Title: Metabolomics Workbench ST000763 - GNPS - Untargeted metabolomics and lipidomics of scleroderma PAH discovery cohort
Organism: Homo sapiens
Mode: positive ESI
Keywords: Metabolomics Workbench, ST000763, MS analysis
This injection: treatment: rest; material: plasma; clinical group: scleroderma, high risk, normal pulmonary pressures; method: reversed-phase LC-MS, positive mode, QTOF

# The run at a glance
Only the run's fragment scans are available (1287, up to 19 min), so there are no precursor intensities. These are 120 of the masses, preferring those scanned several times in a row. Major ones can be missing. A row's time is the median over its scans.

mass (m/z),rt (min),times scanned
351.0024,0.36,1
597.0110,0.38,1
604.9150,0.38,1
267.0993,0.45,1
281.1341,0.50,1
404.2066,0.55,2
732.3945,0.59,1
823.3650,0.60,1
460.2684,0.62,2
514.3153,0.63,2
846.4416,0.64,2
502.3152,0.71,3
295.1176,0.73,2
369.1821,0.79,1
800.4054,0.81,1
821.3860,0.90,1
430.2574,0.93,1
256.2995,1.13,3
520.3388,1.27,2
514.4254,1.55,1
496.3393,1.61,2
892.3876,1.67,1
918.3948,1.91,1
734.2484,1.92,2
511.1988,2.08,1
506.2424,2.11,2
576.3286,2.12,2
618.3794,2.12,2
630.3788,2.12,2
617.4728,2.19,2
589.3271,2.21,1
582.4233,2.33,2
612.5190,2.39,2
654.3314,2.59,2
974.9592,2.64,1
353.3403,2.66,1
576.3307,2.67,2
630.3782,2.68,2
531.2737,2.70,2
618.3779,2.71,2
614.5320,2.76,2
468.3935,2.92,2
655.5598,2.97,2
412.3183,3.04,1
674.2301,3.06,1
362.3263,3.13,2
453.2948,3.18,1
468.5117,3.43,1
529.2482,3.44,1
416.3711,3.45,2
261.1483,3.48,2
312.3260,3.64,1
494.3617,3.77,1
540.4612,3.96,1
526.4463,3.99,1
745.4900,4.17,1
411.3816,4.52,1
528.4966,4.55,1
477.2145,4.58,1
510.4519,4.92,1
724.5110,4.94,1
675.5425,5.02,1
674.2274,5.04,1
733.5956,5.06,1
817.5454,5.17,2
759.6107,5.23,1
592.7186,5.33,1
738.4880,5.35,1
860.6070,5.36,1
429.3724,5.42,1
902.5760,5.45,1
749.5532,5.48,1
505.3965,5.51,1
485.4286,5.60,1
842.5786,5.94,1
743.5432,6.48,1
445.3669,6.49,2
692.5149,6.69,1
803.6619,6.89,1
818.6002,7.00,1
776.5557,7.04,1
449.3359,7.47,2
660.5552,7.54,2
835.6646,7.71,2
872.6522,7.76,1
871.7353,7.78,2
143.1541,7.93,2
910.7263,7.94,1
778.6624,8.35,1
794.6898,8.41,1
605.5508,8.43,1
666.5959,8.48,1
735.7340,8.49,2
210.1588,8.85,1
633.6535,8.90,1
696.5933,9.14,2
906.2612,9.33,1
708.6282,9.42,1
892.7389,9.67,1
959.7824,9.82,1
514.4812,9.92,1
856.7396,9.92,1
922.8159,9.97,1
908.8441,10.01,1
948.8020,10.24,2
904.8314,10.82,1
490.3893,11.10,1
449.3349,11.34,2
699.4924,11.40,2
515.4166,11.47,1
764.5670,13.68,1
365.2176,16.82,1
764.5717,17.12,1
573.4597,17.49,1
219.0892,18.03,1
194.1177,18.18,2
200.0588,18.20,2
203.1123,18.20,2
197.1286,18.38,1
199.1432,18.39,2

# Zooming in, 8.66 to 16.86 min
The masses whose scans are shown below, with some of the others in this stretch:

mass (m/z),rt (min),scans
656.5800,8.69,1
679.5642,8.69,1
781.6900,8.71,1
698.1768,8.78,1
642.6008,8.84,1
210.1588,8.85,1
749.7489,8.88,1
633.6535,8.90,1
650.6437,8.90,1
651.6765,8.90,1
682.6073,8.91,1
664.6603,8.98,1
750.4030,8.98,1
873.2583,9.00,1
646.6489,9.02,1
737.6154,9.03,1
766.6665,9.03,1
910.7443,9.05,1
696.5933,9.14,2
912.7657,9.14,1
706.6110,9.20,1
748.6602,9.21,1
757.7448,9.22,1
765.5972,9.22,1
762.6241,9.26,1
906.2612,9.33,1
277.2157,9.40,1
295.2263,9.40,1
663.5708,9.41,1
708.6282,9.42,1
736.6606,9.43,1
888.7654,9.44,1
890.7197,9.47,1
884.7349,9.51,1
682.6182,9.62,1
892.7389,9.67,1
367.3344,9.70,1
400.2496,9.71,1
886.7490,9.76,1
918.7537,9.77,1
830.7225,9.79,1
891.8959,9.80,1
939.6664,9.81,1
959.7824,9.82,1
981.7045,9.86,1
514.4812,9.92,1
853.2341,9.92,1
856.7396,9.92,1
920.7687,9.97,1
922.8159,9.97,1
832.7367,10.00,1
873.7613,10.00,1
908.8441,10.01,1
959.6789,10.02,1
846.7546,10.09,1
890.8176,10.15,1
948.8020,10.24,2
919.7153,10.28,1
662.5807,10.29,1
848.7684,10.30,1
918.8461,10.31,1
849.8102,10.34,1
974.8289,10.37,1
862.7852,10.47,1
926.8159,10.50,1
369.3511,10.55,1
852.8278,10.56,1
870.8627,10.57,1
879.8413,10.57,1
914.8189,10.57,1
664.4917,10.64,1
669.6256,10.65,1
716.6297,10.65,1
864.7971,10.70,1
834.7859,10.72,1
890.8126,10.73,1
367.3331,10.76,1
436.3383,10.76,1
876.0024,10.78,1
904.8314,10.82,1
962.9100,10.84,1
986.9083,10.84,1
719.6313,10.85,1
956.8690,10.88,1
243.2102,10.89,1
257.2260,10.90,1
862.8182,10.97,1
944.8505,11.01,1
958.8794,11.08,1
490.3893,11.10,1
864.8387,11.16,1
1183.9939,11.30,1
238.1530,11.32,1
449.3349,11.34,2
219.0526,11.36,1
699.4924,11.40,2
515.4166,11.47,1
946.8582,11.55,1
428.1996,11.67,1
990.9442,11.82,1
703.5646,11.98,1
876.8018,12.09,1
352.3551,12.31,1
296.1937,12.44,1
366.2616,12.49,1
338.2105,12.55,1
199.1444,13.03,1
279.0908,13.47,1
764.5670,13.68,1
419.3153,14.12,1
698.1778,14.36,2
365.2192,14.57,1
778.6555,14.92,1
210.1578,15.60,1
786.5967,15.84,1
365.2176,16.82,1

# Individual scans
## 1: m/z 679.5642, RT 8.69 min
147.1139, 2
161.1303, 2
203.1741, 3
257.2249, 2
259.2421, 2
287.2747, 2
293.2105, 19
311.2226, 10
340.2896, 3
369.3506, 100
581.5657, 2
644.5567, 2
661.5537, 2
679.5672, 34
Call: The ion is C45H75O4+. Class: Steroids and steroid derivatives.
Peak assignments: 293.2105 C18H29O3+; 311.2226 C18H31O4+; 369.3506 C27H45+; 679.5672 C45H75O4+ precursor

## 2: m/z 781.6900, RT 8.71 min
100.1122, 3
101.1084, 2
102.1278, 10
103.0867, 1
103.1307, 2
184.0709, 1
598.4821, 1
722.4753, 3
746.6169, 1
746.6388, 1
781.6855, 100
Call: Fragments with one fitting formula: 103.0867 C4H11N2O+, 102.1278 C6H16N+, 100.1122 C6H14N+.

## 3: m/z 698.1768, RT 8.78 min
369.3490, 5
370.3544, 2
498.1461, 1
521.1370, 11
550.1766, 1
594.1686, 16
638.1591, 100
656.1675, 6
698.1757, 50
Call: Candidate ion formulas, none certain: C26H36NO21+, score 0.80. Assuming C26H36NO21+: fragments: 656.1675 C24H34NO20+, 638.1591 C24H32NO19+, 594.1686 C23H32NO17+, 521.1370 C17H29O18+. Mass differences fit C2H4O2 to 638.1591.

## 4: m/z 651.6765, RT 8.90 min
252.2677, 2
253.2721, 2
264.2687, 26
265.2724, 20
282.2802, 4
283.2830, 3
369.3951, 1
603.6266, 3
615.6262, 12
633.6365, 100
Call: Ion formula probably C42H87N2O2+. Another ion of the same compound would help confirm this.

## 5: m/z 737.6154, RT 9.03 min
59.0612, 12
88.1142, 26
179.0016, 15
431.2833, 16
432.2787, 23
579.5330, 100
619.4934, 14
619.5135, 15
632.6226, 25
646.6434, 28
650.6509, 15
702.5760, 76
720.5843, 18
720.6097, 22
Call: Ion formula probably C47H81N2O4+. Another ion of the same compound would help confirm this.

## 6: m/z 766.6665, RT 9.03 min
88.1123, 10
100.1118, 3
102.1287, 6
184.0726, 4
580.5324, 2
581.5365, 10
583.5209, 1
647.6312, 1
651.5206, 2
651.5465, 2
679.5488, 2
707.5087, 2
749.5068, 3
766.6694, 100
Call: Fragments with one fitting formula: 100.1118 C6H14N+, 88.1123 C5H14N+.

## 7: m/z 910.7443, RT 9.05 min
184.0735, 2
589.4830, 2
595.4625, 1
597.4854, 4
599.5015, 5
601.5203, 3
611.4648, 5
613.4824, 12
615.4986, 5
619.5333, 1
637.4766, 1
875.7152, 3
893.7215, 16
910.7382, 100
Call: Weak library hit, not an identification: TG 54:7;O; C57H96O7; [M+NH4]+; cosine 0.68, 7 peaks. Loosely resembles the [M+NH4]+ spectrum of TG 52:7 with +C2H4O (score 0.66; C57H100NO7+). Mass differences fit NH3 to 893.7215.

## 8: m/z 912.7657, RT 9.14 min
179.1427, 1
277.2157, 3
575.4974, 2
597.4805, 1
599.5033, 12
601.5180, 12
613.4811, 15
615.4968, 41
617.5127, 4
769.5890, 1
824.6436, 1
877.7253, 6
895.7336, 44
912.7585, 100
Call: Tentative: TG 54:6;O (C57H98O7, [M+NH4]+). Only the total of carbons and double bonds is known.
Peak assignments: 179.1427 C12H19O+; 277.2157 C18H29O2+; 599.5033 C39H67O4+; 601.5180 C39H69O4+; 613.4811 C39H65O5+; 615.4968 C39H67O5+; 912.7585 C57H102NO7+ precursor

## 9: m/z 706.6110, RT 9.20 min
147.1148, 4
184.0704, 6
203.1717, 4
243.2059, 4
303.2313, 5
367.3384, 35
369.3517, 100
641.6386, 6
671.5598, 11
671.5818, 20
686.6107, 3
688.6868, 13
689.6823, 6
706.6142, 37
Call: Likely the lipid CE 20:4;O (C47H76O3, [M+NH4]+). A better scan would help confirm this.
Peak assignments: 303.2313 C20H31O2+; 369.3517 C27H45+; 706.6142 C47H80NO3+ precursor

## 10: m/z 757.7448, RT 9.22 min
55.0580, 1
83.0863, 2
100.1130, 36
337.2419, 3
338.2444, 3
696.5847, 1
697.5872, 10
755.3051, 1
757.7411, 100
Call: Fragments with one fitting formula: 100.1130 C6H14N+, 83.0863 C6H11+.

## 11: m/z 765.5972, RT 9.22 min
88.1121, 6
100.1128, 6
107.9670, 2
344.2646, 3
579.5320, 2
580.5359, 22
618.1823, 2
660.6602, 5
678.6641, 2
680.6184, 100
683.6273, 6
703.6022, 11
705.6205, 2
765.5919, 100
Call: Fragments with one fitting formula: 100.1128 C6H14N+, 88.1121 C5H14N+.

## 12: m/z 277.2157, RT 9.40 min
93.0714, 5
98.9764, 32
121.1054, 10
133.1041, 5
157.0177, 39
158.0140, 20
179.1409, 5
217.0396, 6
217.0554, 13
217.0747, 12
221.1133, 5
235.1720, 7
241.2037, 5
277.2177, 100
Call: The ion is C18H29O2+. A better scan would help confirm this. Some main peaks are unassigned, so the spectrum may be mixed.

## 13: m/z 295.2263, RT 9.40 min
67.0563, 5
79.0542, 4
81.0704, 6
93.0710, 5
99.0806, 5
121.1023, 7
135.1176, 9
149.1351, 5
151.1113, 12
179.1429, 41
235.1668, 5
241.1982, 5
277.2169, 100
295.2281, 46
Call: The ion is C18H31O3+.
Peak assignments: 79.0542 C6H7+; 81.0704 C6H9+; 99.0806 C6H11O+; 135.1176 C10H15+; 151.1113 C10H15O+; 179.1429 C12H19O+; 277.2169 C18H29O2+ (H2O lost); 295.2281 C18H31O3+ precursor

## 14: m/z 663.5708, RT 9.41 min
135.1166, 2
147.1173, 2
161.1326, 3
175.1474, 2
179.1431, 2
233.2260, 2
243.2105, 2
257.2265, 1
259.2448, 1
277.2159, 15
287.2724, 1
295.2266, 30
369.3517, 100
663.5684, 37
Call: Ion C45H75O3+, likely [M+H]+ of C45H74O3; structure open. Class: Steroids and steroid derivatives.
Peak assignments: 277.2159 C18H29O2+; 295.2266 C18H31O3+; 369.3517 C27H45+; 663.5684 C45H75O3+ precursor
Possible structures for C45H74O3 [M+H]+ (probability): CCCCCc1oc(CCCCCCC(=O)OC2CCC3(C)C(=CCC4C3CCC3(C)C(C(C)CCCC(C)C)CCC43)C2)c(C)c1C (0.14); something else (0.86)

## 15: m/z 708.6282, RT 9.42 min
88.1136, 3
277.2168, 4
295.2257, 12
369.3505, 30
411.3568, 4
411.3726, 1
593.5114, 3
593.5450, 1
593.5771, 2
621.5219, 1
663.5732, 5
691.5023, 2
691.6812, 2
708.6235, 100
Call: Candidate ion formulas, none certain: C47H82NO3+, score 0.66. Assuming C47H82NO3+: assigned product ions: 663.5732 C45H75O3+, 621.5219 C42H69O3+, 369.3505 C27H45+, 295.2257 C18H31O3+, 277.2168 C18H29O2+. Mass differences fit C2H7N to 663.5732.

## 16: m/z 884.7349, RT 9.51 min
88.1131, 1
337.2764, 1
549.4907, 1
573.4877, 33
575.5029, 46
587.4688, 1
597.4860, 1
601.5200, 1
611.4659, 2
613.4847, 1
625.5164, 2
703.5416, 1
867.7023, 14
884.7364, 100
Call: Ion formula probably C55H98NO7+.
Peak assignments: 573.4877 C37H65O4+; 575.5029 C37H67O4+; 611.4659 C39H63O5+; 884.7364 C55H98NO7+ precursor

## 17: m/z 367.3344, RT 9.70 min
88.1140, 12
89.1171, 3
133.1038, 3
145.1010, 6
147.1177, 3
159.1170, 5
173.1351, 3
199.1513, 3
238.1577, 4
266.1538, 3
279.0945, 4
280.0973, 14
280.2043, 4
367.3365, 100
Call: Ion formula probably C27H43+. A better scan would help confirm this.

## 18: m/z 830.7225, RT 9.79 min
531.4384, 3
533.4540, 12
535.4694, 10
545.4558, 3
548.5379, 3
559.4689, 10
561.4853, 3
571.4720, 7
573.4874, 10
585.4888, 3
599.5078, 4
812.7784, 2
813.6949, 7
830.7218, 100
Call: The ion is C52H96NO6+.

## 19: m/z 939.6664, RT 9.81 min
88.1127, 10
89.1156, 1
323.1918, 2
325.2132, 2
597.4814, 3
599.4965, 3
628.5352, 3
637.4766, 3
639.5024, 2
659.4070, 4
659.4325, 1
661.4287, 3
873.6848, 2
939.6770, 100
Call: Fragments with one fitting formula: 88.1127 C5H14N+.

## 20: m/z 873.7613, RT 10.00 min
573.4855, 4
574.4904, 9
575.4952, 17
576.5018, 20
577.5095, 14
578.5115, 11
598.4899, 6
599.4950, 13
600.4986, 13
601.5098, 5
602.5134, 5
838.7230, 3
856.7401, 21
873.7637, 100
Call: Ion formula probably C54H101N2O6+. Another ion of the same compound would help confirm this.
Peak assignments: 576.5018 C36H66NO4+; 577.5095 C36H67NO4+•; 600.4986 C38H66NO4+; 601.5098 C38H67NO4+•; 602.5134 C38H68NO4+; 856.7401 C54H98NO6+ (NH3 lost); 873.7637 C54H101N2O6+ precursor

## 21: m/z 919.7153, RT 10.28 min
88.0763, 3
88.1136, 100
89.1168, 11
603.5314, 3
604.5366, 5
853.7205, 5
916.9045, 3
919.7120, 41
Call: The ion is C57H100KO6+. Another ion of the same compound would help confirm this.

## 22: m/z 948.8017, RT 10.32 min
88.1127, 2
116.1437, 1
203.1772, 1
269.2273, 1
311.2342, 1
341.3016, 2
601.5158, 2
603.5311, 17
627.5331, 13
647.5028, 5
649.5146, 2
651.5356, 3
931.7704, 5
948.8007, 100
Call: The ion is C61H106NO6+. A better scan would help confirm this.

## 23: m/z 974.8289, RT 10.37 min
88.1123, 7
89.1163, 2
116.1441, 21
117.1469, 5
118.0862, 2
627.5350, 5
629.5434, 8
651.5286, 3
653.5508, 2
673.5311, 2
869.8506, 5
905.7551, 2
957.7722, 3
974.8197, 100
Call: Fragments with one fitting formula: 118.0862 C5H12NO2+, 116.1441 C7H18N+, 88.1123 C5H14N+.

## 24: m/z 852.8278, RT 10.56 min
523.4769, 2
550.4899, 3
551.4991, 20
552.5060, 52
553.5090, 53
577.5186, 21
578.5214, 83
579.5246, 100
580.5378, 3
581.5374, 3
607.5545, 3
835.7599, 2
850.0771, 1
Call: Ion formula probably C54H108NO5+. The selected precursor is its M+2 isotope peak.

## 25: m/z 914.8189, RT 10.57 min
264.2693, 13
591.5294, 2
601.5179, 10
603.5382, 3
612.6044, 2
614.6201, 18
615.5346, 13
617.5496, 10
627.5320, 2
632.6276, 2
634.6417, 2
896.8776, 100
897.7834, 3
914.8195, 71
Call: The ion is C58H108NO6+.

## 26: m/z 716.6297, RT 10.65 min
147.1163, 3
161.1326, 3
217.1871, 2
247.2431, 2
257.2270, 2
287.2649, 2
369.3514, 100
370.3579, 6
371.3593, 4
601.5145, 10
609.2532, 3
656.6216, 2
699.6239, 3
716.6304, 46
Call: Lipid: CE 22:5 (C49H78O2, [M+NH4]+). The chain is known only by its carbons and double bonds.
Peak assignments: 369.3514 C27H45+; 716.6304 C49H82NO2+ precursor

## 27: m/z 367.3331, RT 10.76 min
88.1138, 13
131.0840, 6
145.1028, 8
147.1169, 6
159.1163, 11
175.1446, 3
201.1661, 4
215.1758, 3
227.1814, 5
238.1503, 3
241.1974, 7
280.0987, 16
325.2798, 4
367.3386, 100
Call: Fragments with one fitting formula: 159.1163 C12H15+, 147.1169 C11H15+.

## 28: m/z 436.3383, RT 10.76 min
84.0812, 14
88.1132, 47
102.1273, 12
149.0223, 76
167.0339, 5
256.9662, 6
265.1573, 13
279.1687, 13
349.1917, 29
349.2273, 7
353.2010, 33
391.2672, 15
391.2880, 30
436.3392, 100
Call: Fragments with one fitting formula: 102.1273 C6H16N+, 84.0812 C5H10N+. Possible markers: 84.0812 (lysine or pipecolate immonium).

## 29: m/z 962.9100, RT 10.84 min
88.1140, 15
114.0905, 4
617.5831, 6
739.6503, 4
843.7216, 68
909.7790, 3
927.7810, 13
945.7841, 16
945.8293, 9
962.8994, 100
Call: Ion formula probably C61H120NO6+.

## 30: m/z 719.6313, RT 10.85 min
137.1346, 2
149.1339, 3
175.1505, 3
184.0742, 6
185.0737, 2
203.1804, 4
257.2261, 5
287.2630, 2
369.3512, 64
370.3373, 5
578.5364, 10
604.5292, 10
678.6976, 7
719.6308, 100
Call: Ion formula probably C49H83O3+.
Peak assignments: 203.1804 C15H23+; 257.2261 C19H29+; 369.3512 C27H45+; 719.6308 C49H83O3+ precursor

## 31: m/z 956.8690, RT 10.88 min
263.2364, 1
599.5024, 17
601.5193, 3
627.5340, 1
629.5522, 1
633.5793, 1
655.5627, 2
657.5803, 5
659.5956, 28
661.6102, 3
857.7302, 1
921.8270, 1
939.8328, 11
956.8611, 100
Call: Ion C61H114NO6+, likely [M+NH4]+ of C61H110O6; structure open. Class: Glycerolipids.
Peak assignments: 599.5024 C39H67O4+; 601.5193 C39H69O4+; 657.5803 C43H77O4+; 659.5956 C43H79O4+; 661.6102 C43H81O4+; 956.8611 C61H114NO6+ precursor

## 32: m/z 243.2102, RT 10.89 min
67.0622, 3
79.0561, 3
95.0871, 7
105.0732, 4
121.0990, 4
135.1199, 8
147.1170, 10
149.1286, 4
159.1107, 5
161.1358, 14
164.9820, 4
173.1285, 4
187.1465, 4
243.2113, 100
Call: The ion is C18H27+. A better scan would help confirm this.

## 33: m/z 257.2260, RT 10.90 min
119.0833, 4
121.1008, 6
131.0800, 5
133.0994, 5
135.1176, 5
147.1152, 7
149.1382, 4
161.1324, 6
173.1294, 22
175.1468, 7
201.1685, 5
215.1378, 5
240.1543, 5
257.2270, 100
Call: Ion formula probably C19H29+. This spectrum alone may not be enough to confirm it.

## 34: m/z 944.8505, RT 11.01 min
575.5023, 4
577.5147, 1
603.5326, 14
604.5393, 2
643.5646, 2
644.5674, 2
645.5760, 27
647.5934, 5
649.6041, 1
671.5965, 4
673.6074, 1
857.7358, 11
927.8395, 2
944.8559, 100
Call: Ion formula probably C60H112NO6+. The selected precursor is its M+2 isotope peak.

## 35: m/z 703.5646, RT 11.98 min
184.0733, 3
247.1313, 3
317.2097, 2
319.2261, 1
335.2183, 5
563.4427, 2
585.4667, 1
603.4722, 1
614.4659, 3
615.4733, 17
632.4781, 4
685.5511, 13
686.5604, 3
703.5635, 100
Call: Candidate ion formulas, none certain: C45H76NaO4+, score 0.11.

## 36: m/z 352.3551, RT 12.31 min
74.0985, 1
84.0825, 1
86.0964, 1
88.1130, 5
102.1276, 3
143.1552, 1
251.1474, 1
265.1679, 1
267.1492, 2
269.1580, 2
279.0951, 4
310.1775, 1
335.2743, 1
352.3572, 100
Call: Fragments with one fitting formula: 143.1552 C8H19N2+, 102.1276 C6H16N+, 88.1130 C5H14N+, 86.0964 C5H12N+. Possible markers: 86.0964 (leucine or isoleucine immonium).

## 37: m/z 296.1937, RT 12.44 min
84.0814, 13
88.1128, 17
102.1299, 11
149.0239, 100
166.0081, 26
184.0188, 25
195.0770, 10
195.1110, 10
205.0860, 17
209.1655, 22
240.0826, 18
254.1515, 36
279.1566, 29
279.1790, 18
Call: Fragments with one fitting formula: 88.1128 C5H14N+, 84.0814 C5H10N+.

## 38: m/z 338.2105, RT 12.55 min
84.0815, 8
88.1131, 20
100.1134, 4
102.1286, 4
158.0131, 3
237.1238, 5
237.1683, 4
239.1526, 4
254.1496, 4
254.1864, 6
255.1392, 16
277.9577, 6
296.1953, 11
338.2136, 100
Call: Fragments with one fitting formula: 102.1286 C6H16N+, 84.0815 C5H10N+. Possible markers: 84.0815 (lysine or pipecolate immonium).

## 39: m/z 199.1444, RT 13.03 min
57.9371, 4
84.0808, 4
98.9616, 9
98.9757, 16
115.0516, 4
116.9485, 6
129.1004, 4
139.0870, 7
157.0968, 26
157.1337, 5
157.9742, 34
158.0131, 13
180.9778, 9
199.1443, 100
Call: Mass differences fit C2H2O to 157.1337, C3H6 to 157.0968. Fragments with one fitting formula: 157.1337 C8H17N2O+, 139.0870 C7H11N2O+, 84.0808 C5H10N+.

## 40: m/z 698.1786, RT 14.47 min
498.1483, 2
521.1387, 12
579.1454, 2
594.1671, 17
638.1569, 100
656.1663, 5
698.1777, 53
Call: Candidate ion formulas, none certain: C26H36NO21+, score 0.12. Mass differences fit C2H4O2 to 638.1569.

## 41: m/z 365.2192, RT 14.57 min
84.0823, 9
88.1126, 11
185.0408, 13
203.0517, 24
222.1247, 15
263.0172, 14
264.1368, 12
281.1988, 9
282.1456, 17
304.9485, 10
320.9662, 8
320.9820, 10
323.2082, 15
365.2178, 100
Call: Mass differences fit C2H2O to 323.2082. Fragments with one fitting formula: 88.1126 C5H14N+.

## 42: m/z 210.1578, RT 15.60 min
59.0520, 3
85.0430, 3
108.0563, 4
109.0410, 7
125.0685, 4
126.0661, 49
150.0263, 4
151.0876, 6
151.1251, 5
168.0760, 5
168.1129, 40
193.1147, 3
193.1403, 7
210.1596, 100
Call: Ion C11H20N3O+, likely [M+H]+ of C11H19N3O; structure open.
Peak assignments: 108.0563 C5H6N3+; 126.0661 C5H8N3O+ (C6H12 lost); 151.0876 C8H11N2O+ (C3H9N lost); 168.1129 C8H14N3O+ (C3H6 lost); 210.1596 C11H20N3O+ precursor

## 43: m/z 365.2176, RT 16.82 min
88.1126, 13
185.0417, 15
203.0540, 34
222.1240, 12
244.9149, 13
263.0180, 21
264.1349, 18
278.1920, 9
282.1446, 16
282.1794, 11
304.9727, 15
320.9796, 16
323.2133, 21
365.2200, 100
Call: Fragments with one fitting formula: 88.1126 C5H14N+.

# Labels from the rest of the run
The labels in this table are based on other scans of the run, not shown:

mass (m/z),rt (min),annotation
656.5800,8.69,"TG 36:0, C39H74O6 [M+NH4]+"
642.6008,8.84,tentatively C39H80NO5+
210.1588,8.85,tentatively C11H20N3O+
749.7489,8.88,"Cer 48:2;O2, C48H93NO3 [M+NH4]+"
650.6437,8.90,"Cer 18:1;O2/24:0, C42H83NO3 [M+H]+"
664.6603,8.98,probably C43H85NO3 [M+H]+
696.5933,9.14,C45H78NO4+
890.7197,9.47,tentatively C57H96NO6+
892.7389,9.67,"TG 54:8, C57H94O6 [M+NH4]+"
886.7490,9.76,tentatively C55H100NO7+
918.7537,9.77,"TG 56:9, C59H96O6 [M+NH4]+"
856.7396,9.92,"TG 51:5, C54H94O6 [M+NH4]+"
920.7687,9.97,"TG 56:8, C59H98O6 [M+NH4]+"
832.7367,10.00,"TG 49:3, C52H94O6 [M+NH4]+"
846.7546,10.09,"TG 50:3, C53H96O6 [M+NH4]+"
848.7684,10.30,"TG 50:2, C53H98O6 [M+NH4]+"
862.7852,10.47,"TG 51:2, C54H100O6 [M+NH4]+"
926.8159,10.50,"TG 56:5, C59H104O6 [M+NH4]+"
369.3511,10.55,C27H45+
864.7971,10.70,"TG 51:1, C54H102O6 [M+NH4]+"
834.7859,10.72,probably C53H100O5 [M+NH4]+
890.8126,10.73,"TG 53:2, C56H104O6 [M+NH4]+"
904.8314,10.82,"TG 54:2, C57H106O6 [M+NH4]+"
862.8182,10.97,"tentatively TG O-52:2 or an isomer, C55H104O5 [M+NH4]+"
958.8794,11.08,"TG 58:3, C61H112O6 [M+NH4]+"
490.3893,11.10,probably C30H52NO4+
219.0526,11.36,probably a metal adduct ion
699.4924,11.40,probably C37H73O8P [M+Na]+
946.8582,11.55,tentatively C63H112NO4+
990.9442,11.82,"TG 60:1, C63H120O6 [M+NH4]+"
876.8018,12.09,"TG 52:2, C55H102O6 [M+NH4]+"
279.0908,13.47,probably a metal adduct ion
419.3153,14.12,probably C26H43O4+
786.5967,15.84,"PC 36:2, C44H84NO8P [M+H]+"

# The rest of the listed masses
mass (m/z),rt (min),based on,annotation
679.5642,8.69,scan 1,C45H75O4+
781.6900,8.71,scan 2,unlabelled
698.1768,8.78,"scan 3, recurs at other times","unlabelled (perhaps background, or a peak's tail)"
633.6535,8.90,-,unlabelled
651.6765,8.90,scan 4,tentatively C42H87N2O2+
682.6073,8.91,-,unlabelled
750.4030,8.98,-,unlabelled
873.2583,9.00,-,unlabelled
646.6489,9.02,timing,probably [M+H-H2O]+ of the molecule that gives 664.6603 (C43H85NO3)
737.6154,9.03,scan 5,tentatively C47H81N2O4+
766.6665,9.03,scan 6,unlabelled
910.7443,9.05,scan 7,unlabelled
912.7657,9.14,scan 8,"tentatively TG 54:6;O or an isomer, C57H98O7 [M+NH4]+"
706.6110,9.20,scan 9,"likely CE 20:4;O, C47H76O3 [M+NH4]+"
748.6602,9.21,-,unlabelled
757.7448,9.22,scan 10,unlabelled
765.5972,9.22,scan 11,unlabelled
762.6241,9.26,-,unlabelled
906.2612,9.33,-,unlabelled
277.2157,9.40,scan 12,probably C18H29O2+ (the spectrum may be mixed)
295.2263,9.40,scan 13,C18H31O3+
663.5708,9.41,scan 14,probably C45H74O3 [M+H]+
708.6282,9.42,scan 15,unlabelled
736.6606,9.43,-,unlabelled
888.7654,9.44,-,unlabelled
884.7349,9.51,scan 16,tentatively C55H98NO7+
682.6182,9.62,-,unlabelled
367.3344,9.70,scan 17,tentatively C27H43+
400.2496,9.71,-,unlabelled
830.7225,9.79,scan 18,probably C52H96NO6+
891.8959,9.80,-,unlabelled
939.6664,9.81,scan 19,unlabelled
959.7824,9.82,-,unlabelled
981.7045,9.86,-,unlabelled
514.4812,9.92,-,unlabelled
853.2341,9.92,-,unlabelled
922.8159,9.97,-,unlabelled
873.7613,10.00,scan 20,tentatively C54H101N2O6+
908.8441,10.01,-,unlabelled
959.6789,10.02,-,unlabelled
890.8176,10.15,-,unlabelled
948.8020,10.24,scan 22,probably C61H106NO6+
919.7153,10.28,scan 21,probably C57H100KO6+
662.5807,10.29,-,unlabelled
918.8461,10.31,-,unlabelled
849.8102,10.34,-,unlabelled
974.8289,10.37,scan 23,unlabelled
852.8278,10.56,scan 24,perhaps an isotope peak of C54H108NO5+
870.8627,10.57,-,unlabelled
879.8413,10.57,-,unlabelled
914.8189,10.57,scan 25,probably C58H108NO6+
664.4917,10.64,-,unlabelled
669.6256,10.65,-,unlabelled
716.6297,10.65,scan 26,"CE 22:5, C49H78O2 [M+NH4]+"
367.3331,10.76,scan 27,unlabelled
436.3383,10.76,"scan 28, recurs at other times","unlabelled (perhaps background, or a peak's tail)"
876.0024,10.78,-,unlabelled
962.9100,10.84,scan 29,tentatively C61H120NO6+
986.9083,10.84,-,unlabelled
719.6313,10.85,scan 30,tentatively C49H83O3+
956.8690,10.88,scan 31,probably C61H110O6 [M+NH4]+
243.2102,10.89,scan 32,probably C18H27+
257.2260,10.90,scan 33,tentatively C19H29+
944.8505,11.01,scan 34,perhaps an isotope peak of C60H112NO6+
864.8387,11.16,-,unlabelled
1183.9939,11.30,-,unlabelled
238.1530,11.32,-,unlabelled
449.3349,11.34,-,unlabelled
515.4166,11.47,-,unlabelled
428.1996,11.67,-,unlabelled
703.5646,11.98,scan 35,unlabelled
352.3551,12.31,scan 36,unlabelled
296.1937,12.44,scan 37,unlabelled
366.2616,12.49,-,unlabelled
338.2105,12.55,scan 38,unlabelled
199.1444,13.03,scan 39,unlabelled
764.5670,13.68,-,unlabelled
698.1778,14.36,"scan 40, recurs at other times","unlabelled (perhaps background, or a peak's tail)"
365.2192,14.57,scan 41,unlabelled
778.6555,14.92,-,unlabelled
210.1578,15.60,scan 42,probably C11H19N3O [M+H]+
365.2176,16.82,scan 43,unlabelled

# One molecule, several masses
- At 8.98 min, 2 masses probably come from one molecule, C43H85NO3: 664.6603 [M+H]+ and 646.6489 [M+H-H2O]+.